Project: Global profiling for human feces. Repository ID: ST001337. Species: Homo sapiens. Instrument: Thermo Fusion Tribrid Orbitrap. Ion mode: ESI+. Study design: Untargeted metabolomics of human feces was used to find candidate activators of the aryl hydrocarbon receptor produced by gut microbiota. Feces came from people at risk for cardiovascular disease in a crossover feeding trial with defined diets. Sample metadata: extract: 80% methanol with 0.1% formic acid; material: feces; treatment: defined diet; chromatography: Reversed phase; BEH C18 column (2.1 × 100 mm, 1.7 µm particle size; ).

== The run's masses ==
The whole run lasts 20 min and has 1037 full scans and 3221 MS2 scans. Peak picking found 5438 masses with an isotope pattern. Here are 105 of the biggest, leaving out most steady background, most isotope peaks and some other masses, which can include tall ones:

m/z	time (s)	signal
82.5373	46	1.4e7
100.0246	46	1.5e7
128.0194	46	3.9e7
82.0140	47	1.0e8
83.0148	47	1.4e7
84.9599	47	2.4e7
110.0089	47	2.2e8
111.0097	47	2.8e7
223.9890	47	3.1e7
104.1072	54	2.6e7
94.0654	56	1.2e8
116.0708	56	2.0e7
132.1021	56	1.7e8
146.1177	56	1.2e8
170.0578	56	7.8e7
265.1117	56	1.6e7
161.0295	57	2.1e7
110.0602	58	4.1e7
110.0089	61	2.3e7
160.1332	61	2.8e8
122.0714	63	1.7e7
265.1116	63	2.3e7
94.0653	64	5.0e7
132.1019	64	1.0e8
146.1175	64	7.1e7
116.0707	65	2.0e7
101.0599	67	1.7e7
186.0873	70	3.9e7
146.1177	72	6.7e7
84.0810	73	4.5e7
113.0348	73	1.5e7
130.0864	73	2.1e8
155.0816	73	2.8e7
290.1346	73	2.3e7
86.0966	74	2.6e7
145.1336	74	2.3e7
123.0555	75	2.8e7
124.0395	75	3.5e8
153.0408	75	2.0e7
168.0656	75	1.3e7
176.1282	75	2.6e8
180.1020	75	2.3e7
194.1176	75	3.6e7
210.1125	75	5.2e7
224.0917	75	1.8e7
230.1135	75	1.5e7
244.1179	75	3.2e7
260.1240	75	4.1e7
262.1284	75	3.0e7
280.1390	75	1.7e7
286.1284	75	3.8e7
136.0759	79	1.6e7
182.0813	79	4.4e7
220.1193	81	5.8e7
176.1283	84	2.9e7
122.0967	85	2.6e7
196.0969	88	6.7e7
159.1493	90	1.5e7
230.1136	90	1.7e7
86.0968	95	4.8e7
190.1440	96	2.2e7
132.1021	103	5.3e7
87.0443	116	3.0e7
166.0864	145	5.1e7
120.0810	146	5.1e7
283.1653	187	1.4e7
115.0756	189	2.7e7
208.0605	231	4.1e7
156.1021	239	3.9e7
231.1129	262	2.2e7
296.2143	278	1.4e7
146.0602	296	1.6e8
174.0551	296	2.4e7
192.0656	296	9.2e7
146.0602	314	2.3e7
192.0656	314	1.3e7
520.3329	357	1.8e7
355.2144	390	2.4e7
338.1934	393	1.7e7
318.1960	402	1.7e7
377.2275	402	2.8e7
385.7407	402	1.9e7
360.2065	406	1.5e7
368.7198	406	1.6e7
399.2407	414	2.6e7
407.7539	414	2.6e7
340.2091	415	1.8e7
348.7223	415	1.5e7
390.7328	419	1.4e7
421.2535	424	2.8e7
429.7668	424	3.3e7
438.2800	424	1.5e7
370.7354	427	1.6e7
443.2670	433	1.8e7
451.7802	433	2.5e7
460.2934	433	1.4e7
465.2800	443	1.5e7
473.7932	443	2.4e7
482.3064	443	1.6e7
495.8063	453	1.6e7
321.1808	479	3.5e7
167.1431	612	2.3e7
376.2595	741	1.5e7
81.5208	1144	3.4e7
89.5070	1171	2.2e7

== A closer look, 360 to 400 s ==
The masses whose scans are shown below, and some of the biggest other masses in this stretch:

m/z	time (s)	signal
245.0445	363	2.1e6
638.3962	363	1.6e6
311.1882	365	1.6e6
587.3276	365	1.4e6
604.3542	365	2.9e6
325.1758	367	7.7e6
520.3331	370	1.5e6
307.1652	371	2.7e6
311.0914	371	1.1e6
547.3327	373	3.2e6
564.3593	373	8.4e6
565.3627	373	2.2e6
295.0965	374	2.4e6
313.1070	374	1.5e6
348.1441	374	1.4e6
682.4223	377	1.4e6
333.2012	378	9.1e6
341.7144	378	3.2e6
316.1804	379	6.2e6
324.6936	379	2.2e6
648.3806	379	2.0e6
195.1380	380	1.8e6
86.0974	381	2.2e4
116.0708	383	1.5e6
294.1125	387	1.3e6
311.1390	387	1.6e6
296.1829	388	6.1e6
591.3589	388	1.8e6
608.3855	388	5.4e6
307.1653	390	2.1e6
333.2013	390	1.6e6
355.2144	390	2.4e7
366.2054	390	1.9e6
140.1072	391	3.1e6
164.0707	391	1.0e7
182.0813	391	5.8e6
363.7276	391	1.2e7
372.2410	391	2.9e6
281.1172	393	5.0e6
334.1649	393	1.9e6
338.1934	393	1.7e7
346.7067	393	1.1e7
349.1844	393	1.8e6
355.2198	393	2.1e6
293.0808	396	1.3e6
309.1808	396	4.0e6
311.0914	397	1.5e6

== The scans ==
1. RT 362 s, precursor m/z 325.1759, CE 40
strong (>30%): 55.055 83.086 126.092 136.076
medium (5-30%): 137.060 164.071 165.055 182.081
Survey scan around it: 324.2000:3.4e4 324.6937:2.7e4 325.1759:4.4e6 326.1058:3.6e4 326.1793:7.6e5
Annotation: Best ion formula, uncertain: C16H25N2O5+. Confidence 0.58.
Peaks:
- 182.081 = C9H12NO3+
- 165.055 = C9H9O3+
- 164.071 = C9H10NO2+
- 137.060 = C8H9O2+
- 136.076 = C8H10NO+
- 126.092 = C7H12NO+
- 83.086 = C6H11+
- 55.055 = C4H7+

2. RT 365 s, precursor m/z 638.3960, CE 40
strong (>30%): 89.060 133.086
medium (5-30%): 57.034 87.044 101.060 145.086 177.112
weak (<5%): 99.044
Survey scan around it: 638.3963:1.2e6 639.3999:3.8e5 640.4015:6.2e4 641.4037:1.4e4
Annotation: C27H60NO15+; most likely C27H56O15 as [M+NH4]+. No structure assigned. Confidence 0.96.
Peaks:
- 177.112 = C8H17O4+
- 145.086 = C7H13O3+
- 133.086 = C6H13O3+
- 101.060 = C5H9O2+
- 89.060 = C4H9O2+
- 87.044 = C4H7O2+
- 57.034 = C3H5O+
Structure candidates for C27H56O15 [M+NH4]+, most likely first:
- OCCOCCOCCOCCOCCOCCOCCOCCOCCOCCOCCOCOCCOCCO 11%
- OCCOCCOCCOCCOCCOCCOCC(O)COCCOCCOCCOCCOCCOCCO (in silico) 10%
- something else 79%

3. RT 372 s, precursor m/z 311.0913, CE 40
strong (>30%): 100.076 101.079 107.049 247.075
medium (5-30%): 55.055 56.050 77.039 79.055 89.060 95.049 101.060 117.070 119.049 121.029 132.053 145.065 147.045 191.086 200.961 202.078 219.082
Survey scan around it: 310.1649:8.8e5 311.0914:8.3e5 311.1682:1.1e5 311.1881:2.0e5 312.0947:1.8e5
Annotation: Best ion formula, uncertain: C18H15O5+. Confidence 0.62.
Peaks:
- 247.075 = C17H11O2+ (loss of CH2O2 + H2O)
- 219.082 = C16H11O+ (loss of C2H4O4)
- 191.086 = C15H11+
- 147.045 = C9H7O2+
- 145.065 = C10H9O+
- 121.029 = C7H5O2+
- 119.049 = C8H7O+
- 117.070 = C9H9+
- 107.049 = C7H7O+
- 95.049 = C6H7O+
- 79.055 = C6H7+
- 77.039 = C6H5+
- 55.055 = C4H7+

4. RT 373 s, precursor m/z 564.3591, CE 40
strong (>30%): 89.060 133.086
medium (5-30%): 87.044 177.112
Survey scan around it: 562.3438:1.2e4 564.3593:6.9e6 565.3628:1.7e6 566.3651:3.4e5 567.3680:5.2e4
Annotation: Formula C24H50O13, ion [M+NH4]+. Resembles dodecaethylene glycol (OCCOCCOCCOCCOCCOCCOCCOCCOCCOCCOCCOCCO) but not peak for peak; possibly an isomer.
Peaks:
- 177.112 = C8H17O4+
- 133.086 = C6H13O3+
- 89.060 = C4H9O2+
- 87.044 = C4H7O2+

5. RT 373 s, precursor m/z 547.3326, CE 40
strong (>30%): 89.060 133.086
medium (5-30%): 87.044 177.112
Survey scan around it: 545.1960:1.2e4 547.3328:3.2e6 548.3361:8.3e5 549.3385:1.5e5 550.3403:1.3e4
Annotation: Elutes with scan 4, and together they fit one molecule, C24H50O13, as [M+NH4]+ there and [M+H]+ here. [M+H]+ of C24H50O13, probably dodecaethylene glycol, OCCOCCOCCOCCOCCOCCOCCOCCOCCOCCOCCOCCO. Confidence 0.84. Class: Organooxygen compounds.
Peaks:
- 177.112 = C8H17O4+
- 133.086 = C6H13O3+
- 89.060 = C4H9O2+
- 87.044 = C4H7O2+
Structure candidates for C24H50O13 [M+H]+, most likely first:
- dodecaethylene glycol, OCCOCCOCCOCCOCCOCCOCCOCCOCCOCCOCCOCCO 84%
- something else 16%

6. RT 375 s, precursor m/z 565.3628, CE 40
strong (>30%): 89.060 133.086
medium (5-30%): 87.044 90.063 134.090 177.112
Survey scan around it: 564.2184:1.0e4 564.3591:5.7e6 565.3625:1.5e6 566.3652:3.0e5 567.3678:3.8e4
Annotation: Best structure, with high confidence: dodecaethylene glycol, OCCOCCOCCOCCOCCOCCOCCOCCOCCOCCOCCOCCO (C24H50O13, [M+NH4]+). The selected precursor is its M+1 isotope peak. Confidence 0.90.

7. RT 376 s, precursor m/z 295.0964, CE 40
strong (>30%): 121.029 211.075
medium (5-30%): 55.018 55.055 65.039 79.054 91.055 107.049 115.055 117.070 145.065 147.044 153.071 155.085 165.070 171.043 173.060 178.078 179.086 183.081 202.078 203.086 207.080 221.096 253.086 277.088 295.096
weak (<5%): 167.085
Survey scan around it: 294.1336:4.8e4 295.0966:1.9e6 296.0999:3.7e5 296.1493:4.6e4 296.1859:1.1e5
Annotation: Composition C18H15O4+; not identified further. Confidence 0.97.
Peaks:
- 295.096 = precursor
- 277.088 = C18H13O3+ (loss of H2O)
- 253.086 = C16H13O3+ (loss of C2H2O)
- 221.096 = C16H13O+ (loss of C2H2O3)
- 211.075 = C14H11O2+ (loss of C4H4O2)
- 203.086 = C16H11+ (loss of C2H4O4)
- 183.081 = C13H11O+
- 179.086 = C14H11+
- 173.060 = C11H9O2+
- 167.085 = C13H11+
- 165.070 = C13H9+
- 155.085 = C12H11+
- 153.071 = C12H9+
- 147.044 = C9H7O2+
- 145.065 = C10H9O+
- 121.029 = C7H5O2+
- 117.070 = C9H9+
- 115.055 = C9H7+
- 107.049 = C7H7O+
- 91.055 = C7H7+
- 79.054 = C6H7+
- 65.039 = C5H5+
- 55.055 = C4H7+
- 55.018 = C3H3O+

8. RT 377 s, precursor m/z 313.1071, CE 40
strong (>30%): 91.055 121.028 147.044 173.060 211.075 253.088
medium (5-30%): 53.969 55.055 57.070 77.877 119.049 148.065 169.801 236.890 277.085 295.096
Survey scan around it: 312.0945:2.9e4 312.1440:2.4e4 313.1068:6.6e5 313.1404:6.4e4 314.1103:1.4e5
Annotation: Best ion formula, uncertain: C18H17O5+. Confidence 0.88.
Peaks:
- 211.075 = C14H11O2+
- 173.060 = C11H9O2+
- 147.044 = C9H7O2+
- 121.028 = C7H5O2+
- 119.049 = C8H7O+
- 91.055 = C7H7+
- 57.070 = C4H9+
- 55.055 = C4H7+

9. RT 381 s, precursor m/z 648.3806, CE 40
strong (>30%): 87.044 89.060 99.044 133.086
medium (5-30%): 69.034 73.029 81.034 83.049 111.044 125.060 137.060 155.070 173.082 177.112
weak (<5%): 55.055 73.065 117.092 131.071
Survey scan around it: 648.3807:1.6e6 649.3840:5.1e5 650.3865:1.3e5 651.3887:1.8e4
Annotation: C28H58NO15+; most likely C28H54O15 as [M+NH4]+. No structure assigned. Confidence 0.95.
Peaks:
- 177.112 = C8H17O4+
- 173.082 = C8H13O4+
- 155.070 = C8H11O3+
- 137.060 = C8H9O2+
- 133.086 = C6H13O3+
- 131.071 = C6H11O3+
- 125.060 = C7H9O2+
- 111.044 = C6H7O2+
- 99.044 = C5H7O2+
- 89.060 = C4H9O2+
- 87.044 = C4H7O2+
- 83.049 = C5H7O+
- 81.034 = C5H5O+
- 73.029 = C3H5O2+
- 69.034 = C4H5O+
- 55.055 = C4H7+
Structure candidates for C28H54O15 [M+NH4]+, most likely first:
- OCCOCCOCCOCCOCCOCCOC1COC2C(OCCOCCOCCOCCOCCO)COC12 (in silico) 14%
- something else 86%

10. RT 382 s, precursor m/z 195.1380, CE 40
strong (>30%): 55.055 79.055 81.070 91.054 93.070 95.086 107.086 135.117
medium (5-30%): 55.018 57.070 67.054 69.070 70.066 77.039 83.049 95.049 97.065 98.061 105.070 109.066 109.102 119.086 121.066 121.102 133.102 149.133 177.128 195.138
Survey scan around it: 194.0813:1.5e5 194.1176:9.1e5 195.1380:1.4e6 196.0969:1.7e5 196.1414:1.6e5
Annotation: Precursor ion composition C12H19O2+; no structure assigned.
Peaks:
- 195.138 = precursor
- 177.128 = C12H17O+ (loss of H2O)
- 149.133 = C11H17+ (loss of CH2O2)
- 135.117 = C10H15+ (loss of C2H4O2)
- 133.102 = C10H13+ (loss of C2H6O2)
- 121.102 = C9H13+ (loss of C3H6O2)
- 121.066 = C8H9O+ (loss of C4H10O)
- 119.086 = C9H11+ (loss of C3H8O2)
- 109.102 = C8H13+ (loss of C4H6O2)
- 109.066 = C7H9O+ (loss of C5H10O)
- 107.086 = C8H11+ (loss of C4H8O2)
- 105.070 = C8H9+ (loss of C4H10O2)
- 97.065 = C6H9O+ (loss of C6H10O)
- 95.086 = C7H11+
- 95.049 = C6H7O+
- 93.070 = C7H9+
- 91.054 = C7H7+
- 83.049 = C5H7O+
- 81.070 = C6H9+
- 79.055 = C6H7+
- 77.039 = C6H5+
- 69.070 = C5H9+
- 67.054 = C5H7+
- 57.070 = C4H9+
- 55.055 = C4H7+
- 55.018 = C3H3O+

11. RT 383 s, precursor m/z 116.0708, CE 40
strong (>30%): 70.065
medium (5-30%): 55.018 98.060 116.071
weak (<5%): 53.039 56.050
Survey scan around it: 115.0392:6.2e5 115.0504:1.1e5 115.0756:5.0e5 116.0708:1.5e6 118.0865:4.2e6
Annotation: C5H10NO2+; most likely C5H9NO2 as [M+H]+. No structure assigned. Confidence 0.93.
Peaks:
- 116.071 = precursor
- 98.060 = C5H8NO+ (loss of H2O)
- 70.065 = C4H8N+ (loss of CH2O2)
- 55.018 = C3H3O+ (loss of C2H7NO)
Structure candidates for C5H9NO2 [M+H]+, most likely first:
- Proline, O=C(O)C1CCCN1 48%
- 4-iminopentanoic acid, CC(=N)CCC(=O)O 6%
- something else 46%

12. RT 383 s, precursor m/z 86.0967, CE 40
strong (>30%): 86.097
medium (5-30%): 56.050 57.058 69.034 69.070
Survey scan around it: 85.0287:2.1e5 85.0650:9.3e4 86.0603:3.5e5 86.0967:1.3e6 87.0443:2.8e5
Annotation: C5H12N+; most likely C5H11N as [M+H]+. No structure assigned. Confidence 0.71.
Peaks:
- 86.097 = precursor
- 69.070 = C5H9+ (loss of NH3)
- 56.050 = C3H6N+ (loss of C2H6)

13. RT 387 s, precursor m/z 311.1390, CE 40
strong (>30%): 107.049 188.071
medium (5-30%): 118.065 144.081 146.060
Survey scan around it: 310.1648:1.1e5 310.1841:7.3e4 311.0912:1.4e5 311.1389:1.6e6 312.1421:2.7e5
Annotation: C18H19N2O3+; most likely C18H18N2O3 as [M+H]+. No structure assigned. Confidence 0.98.
Peaks:
- 188.071 = C11H10NO2+
- 146.060 = C9H8NO+
- 144.081 = C10H10N+
- 118.065 = C8H8N+
- 107.049 = C7H7O+

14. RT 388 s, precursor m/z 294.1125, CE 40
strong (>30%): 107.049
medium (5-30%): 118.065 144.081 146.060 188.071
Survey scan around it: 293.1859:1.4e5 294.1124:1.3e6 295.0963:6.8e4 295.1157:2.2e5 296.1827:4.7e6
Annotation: Best ion formula, uncertain: C18H16NO3+. Confidence 0.57.
Peaks:
- 188.071 = C11H10NO2+
- 146.060 = C9H8NO+
- 144.081 = C10H10N+
- 118.065 = C8H8N+
- 107.049 = C7H7O+

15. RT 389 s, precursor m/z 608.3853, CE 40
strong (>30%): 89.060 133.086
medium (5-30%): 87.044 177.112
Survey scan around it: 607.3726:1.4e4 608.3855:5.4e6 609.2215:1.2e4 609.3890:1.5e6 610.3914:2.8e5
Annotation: [M+NH4]+ of C26H54O14. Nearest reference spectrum HO-PEG13-OH, OCCOCCOCCOCCOCCOCCOCCOCCOCCOCCOCCOCCOCCO; the fit is partial, so an isomer is as likely.
Peaks:
- 177.112 = C8H17O4+
- 133.086 = C6H13O3+
- 89.060 = C4H9O2+
- 87.044 = C4H7O2+

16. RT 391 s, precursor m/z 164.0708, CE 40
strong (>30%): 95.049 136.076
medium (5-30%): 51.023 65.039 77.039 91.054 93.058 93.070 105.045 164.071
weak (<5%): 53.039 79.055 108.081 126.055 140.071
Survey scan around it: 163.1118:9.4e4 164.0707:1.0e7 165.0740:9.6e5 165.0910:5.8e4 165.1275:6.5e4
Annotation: Composition C9H10NO2+; not identified further. Confidence 1.00.
Peaks:
- 164.071 = precursor
- 136.076 = C8H10NO+ (loss of CO)
- 108.081 = C7H10N+ (loss of C2O2)
- 95.049 = C6H7O+ (loss of C3H3NO)
- 93.070 = C7H9+ (loss of C2HNO2)
- 91.054 = C7H7+ (loss of C2H3NO2)
- 77.039 = C6H5+ (loss of C3H5NO2)
- 65.039 = C5H5+ (loss of C4H5NO2)
- 53.039 = C4H5+
- 51.023 = C4H3+

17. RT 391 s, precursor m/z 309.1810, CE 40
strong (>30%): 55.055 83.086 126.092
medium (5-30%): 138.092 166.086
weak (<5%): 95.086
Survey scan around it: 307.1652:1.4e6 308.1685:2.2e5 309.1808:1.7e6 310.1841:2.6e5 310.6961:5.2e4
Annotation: Best ion formula, uncertain: C16H25N2O4+. The call may need more than this one scan. Confidence 0.57.
Peaks:
- 166.086 = C9H12NO2+
- 138.092 = C8H12NO+
- 126.092 = C7H12NO+
- 83.086 = C6H11+
- 55.055 = C4H7+

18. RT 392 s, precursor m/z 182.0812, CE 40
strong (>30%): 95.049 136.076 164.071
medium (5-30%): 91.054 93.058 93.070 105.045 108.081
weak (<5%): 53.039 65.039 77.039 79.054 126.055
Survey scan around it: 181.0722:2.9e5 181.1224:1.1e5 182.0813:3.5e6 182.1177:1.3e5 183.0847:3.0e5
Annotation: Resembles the [M+H]+ spectrum of p-coumaric acid (O=C(O)C=Cc1ccc(O)cc1, m/z 165.0546); the precursor differs by +H3N. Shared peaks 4, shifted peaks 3. That gives C9H12NO3+. Treat the relationship as a lead only.
Peaks:
- 164.071 = C9H10NO2+ (loss of H2O)
- 136.076 = C8H10NO+ (loss of CH2O2)
- 108.081 = C7H10N+ (loss of C2H2O3)
- 95.049 = C6H7O+ (loss of C3H5NO2)
- 91.054 = C7H7+ (loss of C2H5NO3)
- 65.039 = C5H5+

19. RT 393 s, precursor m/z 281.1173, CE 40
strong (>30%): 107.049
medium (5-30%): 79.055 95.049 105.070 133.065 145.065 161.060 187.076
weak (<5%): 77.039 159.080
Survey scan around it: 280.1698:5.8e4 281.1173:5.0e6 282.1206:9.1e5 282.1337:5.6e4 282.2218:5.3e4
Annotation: Level 3: related to the [M+H]+ ion of Enterolactone, O=C1OCC(Cc2cccc(O)c2)C1Cc1cccc(O)c1, with -H2O (-18.0106 Da). (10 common, 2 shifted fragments) That gives C18H17O3+. The scaffold is a hypothesis.
Peaks:
- 161.060 = C10H9O2+
- 159.080 = C11H11O+
- 145.065 = C10H9O+
- 133.065 = C9H9O+
- 107.049 = C7H7O+
- 105.070 = C8H9+
- 79.055 = C6H7+
- 77.039 = C6H5+

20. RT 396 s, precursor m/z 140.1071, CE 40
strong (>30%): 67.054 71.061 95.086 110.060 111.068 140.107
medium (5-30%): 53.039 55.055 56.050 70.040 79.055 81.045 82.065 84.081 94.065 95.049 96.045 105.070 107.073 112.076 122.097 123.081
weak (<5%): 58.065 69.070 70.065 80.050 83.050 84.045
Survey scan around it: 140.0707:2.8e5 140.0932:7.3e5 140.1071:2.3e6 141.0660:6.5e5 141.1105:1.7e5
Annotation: C8H14NO+; most likely C8H13NO as [M+H]+. No structure assigned. Confidence 0.88.
Peaks:
- 140.107 = precursor
- 123.081 = C8H11O+ (loss of NH3)
- 122.097 = C8H12N+ (loss of H2O)
- 112.076 = C6H10NO+ (loss of C2H4)
- 110.060 = C6H8NO+ (loss of C2H6)
- 107.073 = C7H9N+•
- 105.070 = C8H9+ (loss of H2O + NH3)
- 96.045 = C5H6NO+ (loss of C3H8)
- 95.086 = C7H11+ (loss of CH3NO)
- 95.049 = C6H7O+ (loss of C2H7N)
- 94.065 = C6H8N+ (loss of C2H6O)
- 84.081 = C5H10N+ (loss of C3H4O)
- 84.045 = C4H6NO+ (loss of C4H8)
- 83.050 = C5H7O+ (loss of C3H7N)
- 82.065 = C5H8N+ (loss of C3H6O)
- 80.050 = C5H6N+ (loss of C3H8O)
- 79.055 = C6H7+ (loss of C2H7NO)
- 70.065 = C4H8N+ (loss of C4H6O)
- 69.070 = C5H9+ (loss of C3H5NO)
- 67.054 = C5H7+ (loss of C3H7NO)
- 58.065 = C3H8N+ (loss of C5H6O)
- 56.050 = C3H6N+ (loss of C5H8O)
- 55.055 = C4H7+ (loss of C4H7NO)
- 53.039 = C4H5+ (loss of C4H9NO)

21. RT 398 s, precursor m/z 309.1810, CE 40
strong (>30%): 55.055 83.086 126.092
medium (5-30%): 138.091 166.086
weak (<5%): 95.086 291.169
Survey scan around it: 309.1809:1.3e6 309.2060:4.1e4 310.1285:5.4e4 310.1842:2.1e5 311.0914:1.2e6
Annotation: Composition C16H25N2O4+; not identified further. This scan alone may not settle the call. Confidence 0.94.
Peaks:
- 166.086 = C9H12NO2+
- 138.091 = C8H12NO+
- 126.092 = C7H12NO+
- 83.086 = C6H11+
- 55.055 = C4H7+

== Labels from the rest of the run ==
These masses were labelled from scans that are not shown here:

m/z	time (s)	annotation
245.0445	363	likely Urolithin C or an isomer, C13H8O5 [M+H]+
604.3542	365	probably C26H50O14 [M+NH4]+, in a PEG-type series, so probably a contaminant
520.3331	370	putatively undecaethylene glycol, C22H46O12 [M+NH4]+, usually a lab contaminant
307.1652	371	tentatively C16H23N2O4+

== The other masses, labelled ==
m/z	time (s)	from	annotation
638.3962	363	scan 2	probably C27H56O15 [M+NH4]+
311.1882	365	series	probably an ethoxylated polymer, in a series with steps of C2H4O
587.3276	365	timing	probably [M+H]+ of the molecule that gives 604.3542 (C26H50O14), in a PEG-type series, so probably a contaminant
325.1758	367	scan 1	tentatively C16H25N2O5+
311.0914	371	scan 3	tentatively C18H15O5+
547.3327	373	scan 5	likely dodecaethylene glycol, C24H50O13 [M+H]+, usually a lab contaminant
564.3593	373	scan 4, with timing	probably [M+NH4]+ of the molecule that gives 547.3327 (likely dodecaethylene glycol), usually a lab contaminant
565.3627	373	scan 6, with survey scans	probably an isotope peak of 564.3593
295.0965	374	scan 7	C18H15O4+
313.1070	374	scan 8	tentatively C18H17O5+
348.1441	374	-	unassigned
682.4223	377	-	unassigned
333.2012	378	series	probably an ethoxylated polymer, in a series with steps of C2H4O
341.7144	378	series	probably an ethoxylated polymer, in a series with steps of C2H4O
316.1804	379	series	probably an ethoxylated polymer, in a series with steps of C2H4O
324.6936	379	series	probably an ethoxylated polymer, in a series with steps of C2H4O
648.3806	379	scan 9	probably C28H54O15 [M+NH4]+, in a PEG-type series, so probably a contaminant
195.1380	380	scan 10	C12H19O2+
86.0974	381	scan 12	probably C5H11N [M+H]+
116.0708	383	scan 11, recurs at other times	probably C5H9NO2 [M+H]+ (perhaps background, or a peak's tail)
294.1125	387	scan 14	tentatively C18H16NO3+
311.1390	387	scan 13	probably C18H18N2O3 [M+H]+
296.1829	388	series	probably an ethoxylated polymer, in a series with steps of C2H4O
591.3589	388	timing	probably [M+H]+ of the molecule that gives 608.3855 (tentatively HO-PEG13-OH or an isomer), usually a lab contaminant
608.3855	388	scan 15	tentatively HO-PEG13-OH or an isomer, C26H54O14 [M+NH4]+, usually a lab contaminant
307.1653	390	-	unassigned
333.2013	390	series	probably an ethoxylated polymer, in a series with steps of C2H4O
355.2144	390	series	probably an ethoxylated polymer, in a series with steps of C2H4O
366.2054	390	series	probably an ethoxylated polymer, in a series with steps of C2H4O
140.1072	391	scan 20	probably C8H13NO [M+H]+
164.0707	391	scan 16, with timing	C9H10NO2+, probably an in-source fragment of the molecule that gives 182.0813 (C9H12NO3+)
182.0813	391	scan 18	C9H12NO3+
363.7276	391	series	probably an ethoxylated polymer, in a series with steps of C2H4O
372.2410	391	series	probably an ethoxylated polymer, in a series with steps of C2H4O
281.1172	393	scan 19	C18H17O3+
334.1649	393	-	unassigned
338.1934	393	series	probably an ethoxylated polymer, in a series with steps of C2H4O
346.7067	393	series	probably an ethoxylated polymer, in a series with steps of C2H4O
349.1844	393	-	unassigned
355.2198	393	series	probably an ethoxylated polymer, in a series with steps of C2H4O
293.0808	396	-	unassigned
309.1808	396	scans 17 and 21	tentatively C16H25N2O4+
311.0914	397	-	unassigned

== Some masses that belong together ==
- At 365 s, 2 masses probably come from one molecule, C26H50O14, in a PEG-type series, so probably a contaminant: 604.3542 [M+NH4]+ and 587.3276 [M+H]+.
- At 373 s, 2 masses probably come from one molecule, likely dodecaethylene glycol (C24H50O13), usually a lab contaminant: 547.3327 [M+H]+ and 564.3593 [M+NH4]+.
- At 388 s, 2 masses probably come from one molecule, tentatively HO-PEG13-OH or an isomer (C26H54O14), usually a lab contaminant: 608.3855 [M+NH4]+ and 591.3589 [M+H]+.